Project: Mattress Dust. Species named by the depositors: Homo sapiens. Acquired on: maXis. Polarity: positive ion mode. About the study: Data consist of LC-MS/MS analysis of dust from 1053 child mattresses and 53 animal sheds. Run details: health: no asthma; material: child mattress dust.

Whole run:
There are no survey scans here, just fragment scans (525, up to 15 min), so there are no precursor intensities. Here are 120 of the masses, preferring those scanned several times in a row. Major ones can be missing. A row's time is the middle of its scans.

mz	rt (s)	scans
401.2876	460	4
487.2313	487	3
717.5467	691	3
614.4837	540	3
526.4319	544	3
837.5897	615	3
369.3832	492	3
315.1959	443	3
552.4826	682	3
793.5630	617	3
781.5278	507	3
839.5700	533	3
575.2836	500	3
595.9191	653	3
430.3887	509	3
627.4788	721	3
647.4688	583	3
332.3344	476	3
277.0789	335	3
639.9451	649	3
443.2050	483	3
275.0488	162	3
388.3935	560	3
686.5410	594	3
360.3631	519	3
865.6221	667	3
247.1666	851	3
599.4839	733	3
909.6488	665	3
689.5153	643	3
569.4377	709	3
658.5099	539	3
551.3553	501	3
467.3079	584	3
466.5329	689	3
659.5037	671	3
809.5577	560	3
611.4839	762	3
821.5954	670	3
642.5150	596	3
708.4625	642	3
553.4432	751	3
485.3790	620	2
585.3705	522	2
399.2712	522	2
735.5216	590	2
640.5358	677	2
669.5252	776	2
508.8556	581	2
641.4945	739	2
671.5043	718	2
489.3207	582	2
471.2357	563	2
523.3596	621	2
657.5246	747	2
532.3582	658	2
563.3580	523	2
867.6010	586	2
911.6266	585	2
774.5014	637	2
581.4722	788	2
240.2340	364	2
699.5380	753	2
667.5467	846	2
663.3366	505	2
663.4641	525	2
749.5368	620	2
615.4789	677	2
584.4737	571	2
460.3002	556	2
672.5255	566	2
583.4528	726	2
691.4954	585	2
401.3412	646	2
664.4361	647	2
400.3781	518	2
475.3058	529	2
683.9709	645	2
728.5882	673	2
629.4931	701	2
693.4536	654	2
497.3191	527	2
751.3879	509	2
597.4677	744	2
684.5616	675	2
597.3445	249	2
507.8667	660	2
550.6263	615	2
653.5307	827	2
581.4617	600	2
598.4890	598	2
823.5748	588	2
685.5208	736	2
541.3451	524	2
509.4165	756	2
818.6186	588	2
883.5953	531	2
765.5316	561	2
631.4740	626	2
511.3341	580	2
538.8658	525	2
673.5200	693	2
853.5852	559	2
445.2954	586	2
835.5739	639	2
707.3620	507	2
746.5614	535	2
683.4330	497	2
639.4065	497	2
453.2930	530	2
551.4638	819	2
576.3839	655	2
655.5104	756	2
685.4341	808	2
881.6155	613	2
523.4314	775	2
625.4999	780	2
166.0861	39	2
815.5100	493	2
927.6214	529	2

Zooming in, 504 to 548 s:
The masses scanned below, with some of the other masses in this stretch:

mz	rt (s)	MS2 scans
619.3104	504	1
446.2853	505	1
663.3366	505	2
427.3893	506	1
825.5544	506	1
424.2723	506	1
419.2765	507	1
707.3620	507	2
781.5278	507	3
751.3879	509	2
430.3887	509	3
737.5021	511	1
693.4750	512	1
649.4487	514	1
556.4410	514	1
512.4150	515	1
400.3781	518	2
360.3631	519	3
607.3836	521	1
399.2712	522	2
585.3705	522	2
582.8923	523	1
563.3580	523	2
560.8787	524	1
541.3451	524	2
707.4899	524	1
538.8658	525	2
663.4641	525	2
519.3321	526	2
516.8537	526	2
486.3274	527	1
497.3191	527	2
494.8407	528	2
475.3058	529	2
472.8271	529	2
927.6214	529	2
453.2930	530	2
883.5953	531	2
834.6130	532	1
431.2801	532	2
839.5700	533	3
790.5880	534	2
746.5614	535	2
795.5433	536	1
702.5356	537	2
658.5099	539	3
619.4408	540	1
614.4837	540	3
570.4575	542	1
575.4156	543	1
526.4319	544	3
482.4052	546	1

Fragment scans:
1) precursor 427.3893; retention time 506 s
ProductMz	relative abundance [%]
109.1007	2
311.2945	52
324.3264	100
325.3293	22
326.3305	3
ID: Fragment formulas: 324.3264 C21H42NO+, 311.2945 C20H39O2+. Tentatively carboxymethyl-dimethyl-[3-(octadecanoylamino)propyl]azanium, CCCCCCCCCCCCCCCCCC(=O)NCCC[N+](C)(C)CC(=O)[O-] or a related isomer (C25H50N2O3, [M+H]+).

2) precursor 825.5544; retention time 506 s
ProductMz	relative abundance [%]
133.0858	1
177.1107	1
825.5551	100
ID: Best ion formula, uncertain: C40H82NaO15+. Another ion of the same compound would help confirm this.

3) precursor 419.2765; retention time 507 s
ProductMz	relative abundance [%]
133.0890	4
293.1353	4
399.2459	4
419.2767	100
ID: Best ion formula, uncertain: C23H40NaO5+. Another ion of the same compound would help confirm this.

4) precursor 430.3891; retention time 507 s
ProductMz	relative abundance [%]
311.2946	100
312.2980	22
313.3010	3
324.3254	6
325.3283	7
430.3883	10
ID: Assigned ions: 324.3254 C21H42NO+, 311.2946 C20H39O2+. Tentatively bis(2-hydroxyethyl)-methyl-(2-octadecanoyloxyethyl)azanium, CCCCCCCCCCCCCCCCCC(=O)OCC[N+](C)(CCO)CCO or a related isomer (C25H52NO4, [M]+).

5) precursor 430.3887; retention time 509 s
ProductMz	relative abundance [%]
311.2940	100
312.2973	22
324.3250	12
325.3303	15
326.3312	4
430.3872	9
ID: Tentatively bis(2-hydroxyethyl)-methyl-(2-octadecanoyloxyethyl)azanium, CCCCCCCCCCCCCCCCCC(=O)OCC[N+](C)(CCO)CCO or a related isomer (C25H52NO4, [M]+).

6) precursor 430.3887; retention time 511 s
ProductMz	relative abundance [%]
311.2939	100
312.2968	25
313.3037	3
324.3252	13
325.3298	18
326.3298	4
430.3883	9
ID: Assigned product ions: 324.3252 C21H42NO+, 311.2939 C20H39O2+. Tentatively bis(2-hydroxyethyl)-methyl-(2-octadecanoyloxyethyl)azanium, CCCCCCCCCCCCCCCCCC(=O)OCC[N+](C)(CCO)CCO or a related isomer (C25H52NO4, [M]+).

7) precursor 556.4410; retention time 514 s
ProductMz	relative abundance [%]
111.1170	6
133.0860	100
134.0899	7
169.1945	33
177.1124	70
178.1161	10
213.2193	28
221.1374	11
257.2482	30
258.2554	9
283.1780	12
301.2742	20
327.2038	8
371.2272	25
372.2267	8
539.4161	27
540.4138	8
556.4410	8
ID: Fragment formulas: 539.4161 C28H59O9+, 371.2272 C16H35O9+, 257.2482 C16H33O2+, 213.2193 C14H29O+, 169.1945 C12H25+, 133.0860 C6H13O3+. Tentatively Octaethylene glycol monododecyl ether, CCCCCCCCCCCCOCCOCCOCCOCCOCCOCCOCCOCCO or a related isomer (C28H58O9, [M+NH4]+). Likely class: Organooxygen compounds.

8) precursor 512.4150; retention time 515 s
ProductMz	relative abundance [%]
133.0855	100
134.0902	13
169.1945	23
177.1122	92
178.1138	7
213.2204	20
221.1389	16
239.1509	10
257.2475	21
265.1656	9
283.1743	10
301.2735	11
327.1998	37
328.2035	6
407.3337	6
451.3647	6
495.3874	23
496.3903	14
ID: Tentatively Dodecylheptaglycol, CCCCCCCCCCCCOCCOCCOCCOCCOCCOCCOCCO or a related isomer (C26H54O8, [M+NH4]+). Likely class: Organooxygen compounds.

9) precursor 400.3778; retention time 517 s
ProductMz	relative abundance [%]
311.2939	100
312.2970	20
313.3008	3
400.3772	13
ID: Tentatively 2-hydroxyethyl-dimethyl-(2-octadecanoyloxyethyl)azanium, CCCCCCCCCCCCCCCCCC(=O)OCC[N+](C)(C)CCO or a related isomer (C24H50NO3, [M]+).

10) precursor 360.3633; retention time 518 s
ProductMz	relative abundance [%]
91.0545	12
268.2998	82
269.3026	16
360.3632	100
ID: Fragments: 268.2998 C18H38N+, 91.0545 C7H7+. [M]+ of C25H46N; probably Cetalkonium, CCCCCCCCCCCCCCCC[N+](C)(C)Cc1ccccc1 or a near isomer.

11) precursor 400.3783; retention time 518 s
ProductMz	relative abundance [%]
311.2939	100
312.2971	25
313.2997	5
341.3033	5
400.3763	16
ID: Fragments: 341.3033 C21H41O3+, 311.2939 C20H39O2+. Tentatively 2-hydroxyethyl-dimethyl-(2-octadecanoyloxyethyl)azanium, CCCCCCCCCCCCCCCCCC(=O)OCC[N+](C)(C)CCO or a related isomer (C24H50NO3, [M]+).

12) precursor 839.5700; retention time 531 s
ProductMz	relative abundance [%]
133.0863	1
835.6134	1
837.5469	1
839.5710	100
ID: Best ion formula, uncertain: C41H84NaO15+. A better scan would help confirm this.

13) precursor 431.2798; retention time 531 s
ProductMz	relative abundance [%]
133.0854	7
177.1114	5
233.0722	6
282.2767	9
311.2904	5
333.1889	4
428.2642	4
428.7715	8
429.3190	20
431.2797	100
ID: Composition C26H39O5+; not identified further. A better scan would help confirm this.

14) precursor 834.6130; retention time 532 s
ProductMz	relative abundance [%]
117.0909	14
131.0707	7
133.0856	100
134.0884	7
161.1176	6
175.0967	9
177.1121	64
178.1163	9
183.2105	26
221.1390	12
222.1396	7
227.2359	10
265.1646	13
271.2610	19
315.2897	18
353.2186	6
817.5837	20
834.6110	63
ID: Fragment formulas: 817.5837 C41H85O15+, 315.2897 C19H39O3+, 271.2610 C17H35O2+, 183.2105 C13H27+, 133.0856 C6H13O3+, 117.0909 C6H13O2+. Best ion formula, uncertain: C41H88NO15+.
Possible structures for C41H84O15 [M+NH4]+ (probability):
- CCCCCCCCCCCCCOCCOCCOCCOCCOCCOCCOCCOCCOCCOCCOCCOCCOCCOCCO: 0.33
- CC(C)CCCCCCCCCCOCCOCCOCCOCCOCCOCCOCCOCCOCCOCCOCCOCCOCCOCCO: 0.08
- none of these: 0.59

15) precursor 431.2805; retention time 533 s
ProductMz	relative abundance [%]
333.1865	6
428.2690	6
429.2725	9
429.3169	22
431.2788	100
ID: Composition C26H39O5+; not identified further. A better scan would help confirm this.

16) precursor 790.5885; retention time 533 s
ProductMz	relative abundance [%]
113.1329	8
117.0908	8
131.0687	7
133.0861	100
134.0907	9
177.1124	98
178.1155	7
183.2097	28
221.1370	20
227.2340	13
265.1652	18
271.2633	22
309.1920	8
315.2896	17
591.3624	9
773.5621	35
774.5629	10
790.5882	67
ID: Peaks explained: 773.5621 C39H81O14+, 133.0861 C6H13O3+. Best ion formula, uncertain: C39H84NO14+.
Possible structures for C39H80O14 [M+NH4]+ (probability):
- CCCCCCCCCCCCCOCCOCCOCCOCCOCCOCCOCCOCCOCCOCCOCCOCCOCCO: 0.22
- CC(C)CCCCCCCCCCOCCOCCOCCOCCOCCOCCOCCOCCOCCOCCOCCOCCOCCO: 0.04
- none of these: 0.74

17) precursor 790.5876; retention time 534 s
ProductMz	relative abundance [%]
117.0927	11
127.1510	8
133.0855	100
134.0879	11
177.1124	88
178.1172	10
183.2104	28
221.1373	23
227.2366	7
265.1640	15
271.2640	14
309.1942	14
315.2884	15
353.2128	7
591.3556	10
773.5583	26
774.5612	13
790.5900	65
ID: Assigned ions: 773.5583 C39H81O14+, 315.2884 C19H39O3+, 265.1640 C12H25O6+, 221.1373 C10H21O5+, 183.2104 C13H27+, 133.0855 C6H13O3+. Best ion formula, uncertain: C39H84NO14+.
Possible structures for C39H80O14 [M+NH4]+ (probability):
- CCCCCCCCCCCCCOCCOCCOCCOCCOCCOCCOCCOCCOCCOCCOCCOCCOCCO: 0.22
- CC(C)CCCCCCCCCCOCCOCCOCCOCCOCCOCCOCCOCCOCCOCCOCCOCCOCCO: 0.04
- none of these: 0.74

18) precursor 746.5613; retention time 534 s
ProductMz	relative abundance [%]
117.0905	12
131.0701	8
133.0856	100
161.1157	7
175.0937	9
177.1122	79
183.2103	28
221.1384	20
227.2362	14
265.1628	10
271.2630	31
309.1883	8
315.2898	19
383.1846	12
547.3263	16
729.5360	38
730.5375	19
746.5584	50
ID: Assigned ions: 729.5360 C37H77O13+, 271.2630 C17H35O2+, 133.0856 C6H13O3+. Best ion formula, uncertain: C37H80NO13+.
Possible structures for C37H76O13 [M+NH4]+ (probability):
- CCCCCCCCCCCCCOCCOCCOCCOCCOCCOCCOCCOCCOCCOCCOCCOCCO: 0.28
- CC(C)CCCCCCCCCCOCCOCCOCCOCCOCCOCCOCCOCCOCCOCCOCCOCCO: 0.04
- CCCCCCC(CCCCC)COCCOCCOCCOCCOCCOCCOCCOCCOCCOCCOCCOCCO: 0.03
- none of these: 0.65

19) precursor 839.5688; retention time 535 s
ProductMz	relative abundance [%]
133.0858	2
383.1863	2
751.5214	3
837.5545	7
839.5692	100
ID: Best ion formula, uncertain: C41H84NaO15+. A better scan would help confirm this.

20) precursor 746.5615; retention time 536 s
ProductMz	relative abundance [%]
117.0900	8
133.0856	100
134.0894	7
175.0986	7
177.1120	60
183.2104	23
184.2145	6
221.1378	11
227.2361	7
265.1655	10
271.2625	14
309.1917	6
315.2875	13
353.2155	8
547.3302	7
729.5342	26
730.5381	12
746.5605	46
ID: Assigned product ions: 729.5342 C37H77O13+, 183.2104 C13H27+, 133.0856 C6H13O3+. Best ion formula, uncertain: C37H80NO13+.
Possible structures for C37H76O13 [M+NH4]+ (probability):
- CCCCCCCCCCCCCOCCOCCOCCOCCOCCOCCOCCOCCOCCOCCOCCOCCO: 0.28
- CC(C)CCCCCCCCCCOCCOCCOCCOCCOCCOCCOCCOCCOCCOCCOCCOCCO: 0.04
- CCCCCCC(CCCCC)COCCOCCOCCOCCOCCOCCOCCOCCOCCOCCOCCOCCO: 0.03
- none of these: 0.65

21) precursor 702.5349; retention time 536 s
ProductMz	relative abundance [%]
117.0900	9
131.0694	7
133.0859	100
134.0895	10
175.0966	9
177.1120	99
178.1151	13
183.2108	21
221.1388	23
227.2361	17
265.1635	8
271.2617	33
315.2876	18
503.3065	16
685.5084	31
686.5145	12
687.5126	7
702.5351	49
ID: Fragments: 685.5084 C35H73O12+, 271.2617 C17H35O2+, 221.1388 C10H21O5+, 133.0859 C6H13O3+. Ion C35H76NO12+, likely [M+NH4]+ of C35H72O12; structure open. Likely class: Organooxygen compounds.
Possible structures for C35H72O12 [M+NH4]+ (probability):
- CCCCCCCCCCCCCOCCOCCOCCOCCOCCOCCOCCOCCOCCOCCOCCO: 0.32
- CC(C)CCCCCCCCCCOCCOCCOCCOCCOCCOCCOCCOCCOCCOCCOCCO: 0.04
- none of these: 0.64

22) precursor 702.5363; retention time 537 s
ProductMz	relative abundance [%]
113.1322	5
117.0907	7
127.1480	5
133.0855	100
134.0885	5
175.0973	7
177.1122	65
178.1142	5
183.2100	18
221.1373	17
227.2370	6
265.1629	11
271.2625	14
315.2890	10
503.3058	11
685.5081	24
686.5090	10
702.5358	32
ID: Fragments: 685.5081 C35H73O12+, 221.1373 C10H21O5+, 183.2100 C13H27+, 133.0855 C6H13O3+. Ion C35H76NO12+, likely [M+NH4]+ of C35H72O12; structure open. Likely class: Organooxygen compounds.
Possible structures for C35H72O12 [M+NH4]+ (probability):
- CCCCCCCCCCCCCOCCOCCOCCOCCOCCOCCOCCOCCOCCOCCOCCO: 0.32
- CC(C)CCCCCCCCCCOCCOCCOCCOCCOCCOCCOCCOCCOCCOCCOCCO: 0.04
- none of these: 0.64

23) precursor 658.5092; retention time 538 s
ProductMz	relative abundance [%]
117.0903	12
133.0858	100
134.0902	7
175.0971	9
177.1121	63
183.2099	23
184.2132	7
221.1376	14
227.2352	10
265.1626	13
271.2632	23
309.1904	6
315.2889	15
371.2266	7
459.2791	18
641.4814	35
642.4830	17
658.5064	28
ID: Fragment formulas: 641.4814 C33H69O11+, 133.0858 C6H13O3+. Tentatively C13-Alcohol-10-ethoxylate, CCCCCCCCCCCCCOCCOCCOCCOCCOCCOCCOCCOCCOCCOCCO or a related isomer (C33H68O11, [M+NH4]+). Likely class: Organooxygen compounds.
Possible structures for C33H68O11 [M+NH4]+ (probability):
- C13-Alcohol-10-ethoxylate, CCCCCCCCCCCCCOCCOCCOCCOCCOCCOCCOCCOCCOCCOCCO: 0.41
- CC(C)CCCCCCCCCCOCCOCCOCCOCCOCCOCCOCCOCCOCCOCCO: 0.04
- none of these: 0.55

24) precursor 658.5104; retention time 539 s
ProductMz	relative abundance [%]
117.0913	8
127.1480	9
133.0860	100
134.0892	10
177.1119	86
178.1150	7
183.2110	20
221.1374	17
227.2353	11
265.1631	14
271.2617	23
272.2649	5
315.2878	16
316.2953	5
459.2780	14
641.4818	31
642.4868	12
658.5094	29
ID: Tentatively C13-Alcohol-10-ethoxylate, CCCCCCCCCCCCCOCCOCCOCCOCCOCCOCCOCCOCCOCCOCCO or a related isomer (C33H68O11, [M+NH4]+). Likely class: Organooxygen compounds.
Possible structures for C33H68O11 [M+NH4]+ (probability):
- C13-Alcohol-10-ethoxylate, CCCCCCCCCCCCCOCCOCCOCCOCCOCCOCCOCCOCCOCCOCCO: 0.41
- CC(C)CCCCCCCCCCOCCOCCOCCOCCOCCOCCOCCOCCOCCOCCO: 0.04
- none of these: 0.55

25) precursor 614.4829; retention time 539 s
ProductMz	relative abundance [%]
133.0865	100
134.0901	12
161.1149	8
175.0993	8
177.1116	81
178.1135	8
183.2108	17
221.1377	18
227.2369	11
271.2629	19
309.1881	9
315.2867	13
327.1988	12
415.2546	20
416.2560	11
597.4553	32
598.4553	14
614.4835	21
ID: Fragments: 597.4553 C31H65O10+, 415.2546 C18H39O10+, 271.2629 C17H35O2+, 221.1377 C10H21O5+, 183.2108 C13H27+, 133.0865 C6H13O3+. Tentatively CCCCCCCCCCCCCOCCOCCOCCOCCOCCOCCOCCOCCOCCO or a related isomer (C31H64O10, [M+NH4]+). Likely class: Organooxygen compounds.
Possible structures for C31H64O10 [M+NH4]+ (probability):
- CCCCCCCCCCCCCOCCOCCOCCOCCOCCOCCOCCOCCOCCO: 0.37
- CC(C)CCCCCCCCCCOCCOCCOCCOCCOCCOCCOCCOCCOCCO: 0.06
- CCCCCCCCCCC(C)COCCOCCOCCOCCOCCOCCOCCOCCOCCO: 0.04
- none of these: 0.53

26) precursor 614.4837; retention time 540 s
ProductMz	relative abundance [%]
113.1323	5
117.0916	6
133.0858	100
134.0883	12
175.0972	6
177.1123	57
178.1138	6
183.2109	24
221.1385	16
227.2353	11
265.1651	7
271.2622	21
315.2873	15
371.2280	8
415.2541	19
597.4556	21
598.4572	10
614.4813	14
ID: Assigned product ions: 597.4556 C31H65O10+, 271.2622 C17H35O2+, 183.2109 C13H27+, 133.0858 C6H13O3+. Tentatively CCCCCCCCCCCCCOCCOCCOCCOCCOCCOCCOCCOCCOCCO or a related isomer (C31H64O10, [M+NH4]+). Likely class: Organooxygen compounds.
Possible structures for C31H64O10 [M+NH4]+ (probability):
- CCCCCCCCCCCCCOCCOCCOCCOCCOCCOCCOCCOCCOCCO: 0.37
- CC(C)CCCCCCCCCCOCCOCCOCCOCCOCCOCCOCCOCCOCCO: 0.06
- CCCCCCCCCCC(C)COCCOCCOCCOCCOCCOCCOCCOCCOCCO: 0.04
- none of these: 0.53

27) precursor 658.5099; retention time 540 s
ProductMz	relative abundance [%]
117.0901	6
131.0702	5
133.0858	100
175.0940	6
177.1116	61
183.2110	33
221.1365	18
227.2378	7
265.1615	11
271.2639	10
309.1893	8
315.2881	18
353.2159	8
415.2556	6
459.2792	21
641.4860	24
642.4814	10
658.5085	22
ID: Fragments: 183.2110 C13H27+, 133.0858 C6H13O3+. Tentatively C13-Alcohol-10-ethoxylate, CCCCCCCCCCCCCOCCOCCOCCOCCOCCOCCOCCOCCOCCOCCO or a related isomer (C33H68O11, [M+NH4]+). Likely class: Organooxygen compounds.
Possible structures for C33H68O11 [M+NH4]+ (probability):
- C13-Alcohol-10-ethoxylate, CCCCCCCCCCCCCOCCOCCOCCOCCOCCOCCOCCOCCOCCOCCO: 0.40
- CC(C)CCCCCCCCCCOCCOCCOCCOCCOCCOCCOCCOCCOCCOCCO: 0.07
- none of these: 0.53

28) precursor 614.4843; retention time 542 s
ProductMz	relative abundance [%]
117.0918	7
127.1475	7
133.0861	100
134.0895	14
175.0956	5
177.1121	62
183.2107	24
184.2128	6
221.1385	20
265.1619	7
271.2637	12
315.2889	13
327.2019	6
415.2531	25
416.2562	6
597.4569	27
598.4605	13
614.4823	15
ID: Fragments: 597.4569 C31H65O10+, 415.2531 C18H39O10+, 315.2889 C19H39O3+, 221.1385 C10H21O5+, 183.2107 C13H27+, 133.0861 C6H13O3+. Tentatively CCCCCCCCCCCCCOCCOCCOCCOCCOCCOCCOCCOCCOCCO or a related isomer (C31H64O10, [M+NH4]+). Likely class: Organooxygen compounds.
Possible structures for C31H64O10 [M+NH4]+ (probability):
- CCCCCCCCCCCCCOCCOCCOCCOCCOCCOCCOCCOCCOCCO: 0.37
- CC(C)CCCCCCCCCCOCCOCCOCCOCCOCCOCCOCCOCCOCCO: 0.06
- CCCCCCCCCCC(C)COCCOCCOCCOCCOCCOCCOCCOCCOCCO: 0.04
- none of these: 0.53

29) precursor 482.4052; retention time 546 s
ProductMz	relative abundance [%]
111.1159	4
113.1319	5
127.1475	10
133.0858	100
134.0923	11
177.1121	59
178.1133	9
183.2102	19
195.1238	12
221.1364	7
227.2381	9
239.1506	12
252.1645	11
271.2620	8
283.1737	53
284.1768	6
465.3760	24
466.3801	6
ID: Fragments: 465.3760 C25H53O7+, 283.1737 C12H27O7+, 195.1238 C8H19O5+, 183.2102 C13H27+. Ion C25H56NO7+, likely [M+NH4]+ of C25H52O7; structure open.
Possible structures for C25H52O7 [M+NH4]+ (probability):
- CCCCCCCCCCCCCOCCOCCOCCOCCOCCOCCO: 0.24
- CCCCCCCCCCCC(C)OCCOCCOCCOCCOCCOCCO (in silico): 0.08
- none of these: 0.68

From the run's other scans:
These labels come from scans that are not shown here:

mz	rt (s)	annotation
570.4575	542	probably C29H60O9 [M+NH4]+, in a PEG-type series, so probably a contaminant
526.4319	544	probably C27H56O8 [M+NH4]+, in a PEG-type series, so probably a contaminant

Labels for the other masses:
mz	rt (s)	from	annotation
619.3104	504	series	likely a PEG-type polymer or detergent, in a series with steps of C2H4O
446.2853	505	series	likely a PEG-type polymer or detergent, in a series with steps of C2H4O
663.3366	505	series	likely a PEG-type polymer or detergent, in a series with steps of C2H4O
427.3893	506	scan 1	tentatively carboxymethyl-dimethyl-[3-(octadecanoylamino)propyl]azanium or an isomer, C25H50N2O3 [M+H]+, usually a lab contaminant
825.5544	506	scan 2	tentatively C40H82NaO15+
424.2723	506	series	likely a PEG-type polymer or detergent, in a series with steps of C2H4O
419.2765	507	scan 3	tentatively C23H40NaO5+
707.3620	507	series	likely a PEG-type polymer or detergent, in a series with steps of C2H4O
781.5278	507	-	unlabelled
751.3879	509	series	likely a PEG-type polymer or detergent, in a series with steps of C2H4O
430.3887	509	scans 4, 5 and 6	tentatively bis(2-hydroxyethyl)-methyl-(2-octadecanoyloxyethyl)azanium or an isomer, C25H52NO4 [M]+, usually a lab contaminant
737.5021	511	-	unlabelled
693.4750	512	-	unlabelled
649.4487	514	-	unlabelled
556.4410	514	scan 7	tentatively Octaethylene glycol monododecyl ether or an isomer, C28H58O9 [M+NH4]+, usually a lab contaminant
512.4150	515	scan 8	tentatively Dodecylheptaglycol or an isomer, C26H54O8 [M+NH4]+, usually a lab contaminant
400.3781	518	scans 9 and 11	tentatively 2-hydroxyethyl-dimethyl-(2-octadecanoyloxyethyl)azanium or an isomer, C24H50NO3 [M]+, usually a lab contaminant
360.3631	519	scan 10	likely Cetalkonium or an isomer, C25H46N [M]+, usually a lab contaminant
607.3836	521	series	likely a PEG-type polymer or detergent, in a series with steps of C2H4O
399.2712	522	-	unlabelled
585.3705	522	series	likely a PEG-type polymer or detergent, in a series with steps of C2H4O
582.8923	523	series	likely a PEG-type polymer or detergent, in a series with steps of C2H4O
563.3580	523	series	likely a PEG-type polymer or detergent, in a series with steps of C2H4O
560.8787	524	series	likely a PEG-type polymer or detergent, in a series with steps of C2H4O
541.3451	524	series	likely a PEG-type polymer or detergent, in a series with steps of C2H4O
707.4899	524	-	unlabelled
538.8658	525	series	likely a PEG-type polymer or detergent, in a series with steps of C2H4O
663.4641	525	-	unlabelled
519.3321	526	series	likely a PEG-type polymer or detergent, in a series with steps of C2H4O
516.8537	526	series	likely a PEG-type polymer or detergent, in a series with steps of C2H4O
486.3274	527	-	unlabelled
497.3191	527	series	likely a PEG-type polymer or detergent, in a series with steps of C2H4O
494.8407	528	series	likely a PEG-type polymer or detergent, in a series with steps of C2H4O
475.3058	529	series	likely a PEG-type polymer or detergent, in a series with steps of C2H4O
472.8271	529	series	likely a PEG-type polymer or detergent, in a series with steps of C2H4O
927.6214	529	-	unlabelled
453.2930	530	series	likely a PEG-type polymer or detergent, in a series with steps of C2H4O
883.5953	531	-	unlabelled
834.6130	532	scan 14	tentatively C41H88NO15+, in a PEG-type series, so probably a contaminant
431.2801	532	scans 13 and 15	probably C26H39O5+, in a PEG-type series, so probably a contaminant
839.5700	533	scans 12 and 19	tentatively C41H84NaO15+
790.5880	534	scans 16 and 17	tentatively C39H84NO14+, in a PEG-type series, so probably a contaminant
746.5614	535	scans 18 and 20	tentatively C37H80NO13+, in a PEG-type series, so probably a contaminant
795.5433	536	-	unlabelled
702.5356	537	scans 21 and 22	probably C35H72O12 [M+NH4]+, in a PEG-type series, so probably a contaminant
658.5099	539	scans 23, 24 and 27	tentatively C13-Alcohol-10-ethoxylate or an isomer, C33H68O11 [M+NH4]+, usually a lab contaminant
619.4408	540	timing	probably [M+Na]+ of the molecule that gives 614.4837 (tentatively CCCCCCCCCCCCCOCCOCCOCCOCCOCCOCCOCCOCCOCCO or an isomer), usually a lab contaminant
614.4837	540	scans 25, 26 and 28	tentatively CCCCCCCCCCCCCOCCOCCOCCOCCOCCOCCOCCOCCOCCO or an isomer, C31H64O10 [M+NH4]+, usually a lab contaminant
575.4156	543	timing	probably [M+Na]+ of the molecule that gives 570.4575 (C29H60O9), in a PEG-type series, so probably a contaminant
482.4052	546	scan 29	probably C25H52O7 [M+NH4]+, in a PEG-type series, so probably a contaminant

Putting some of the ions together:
- At 540 s, 2 masses probably come from one molecule, tentatively CCCCCCCCCCCCCOCCOCCOCCOCCOCCOCCOCCOCCOCCO or an isomer (C31H64O10), usually a lab contaminant: 614.4837 [M+NH4]+ and 619.4408 [M+Na]+.
- At 542 s, 2 masses probably come from one molecule, C29H60O9, in a PEG-type series, so probably a contaminant: 570.4575 [M+NH4]+ and 575.4156 [M+Na]+.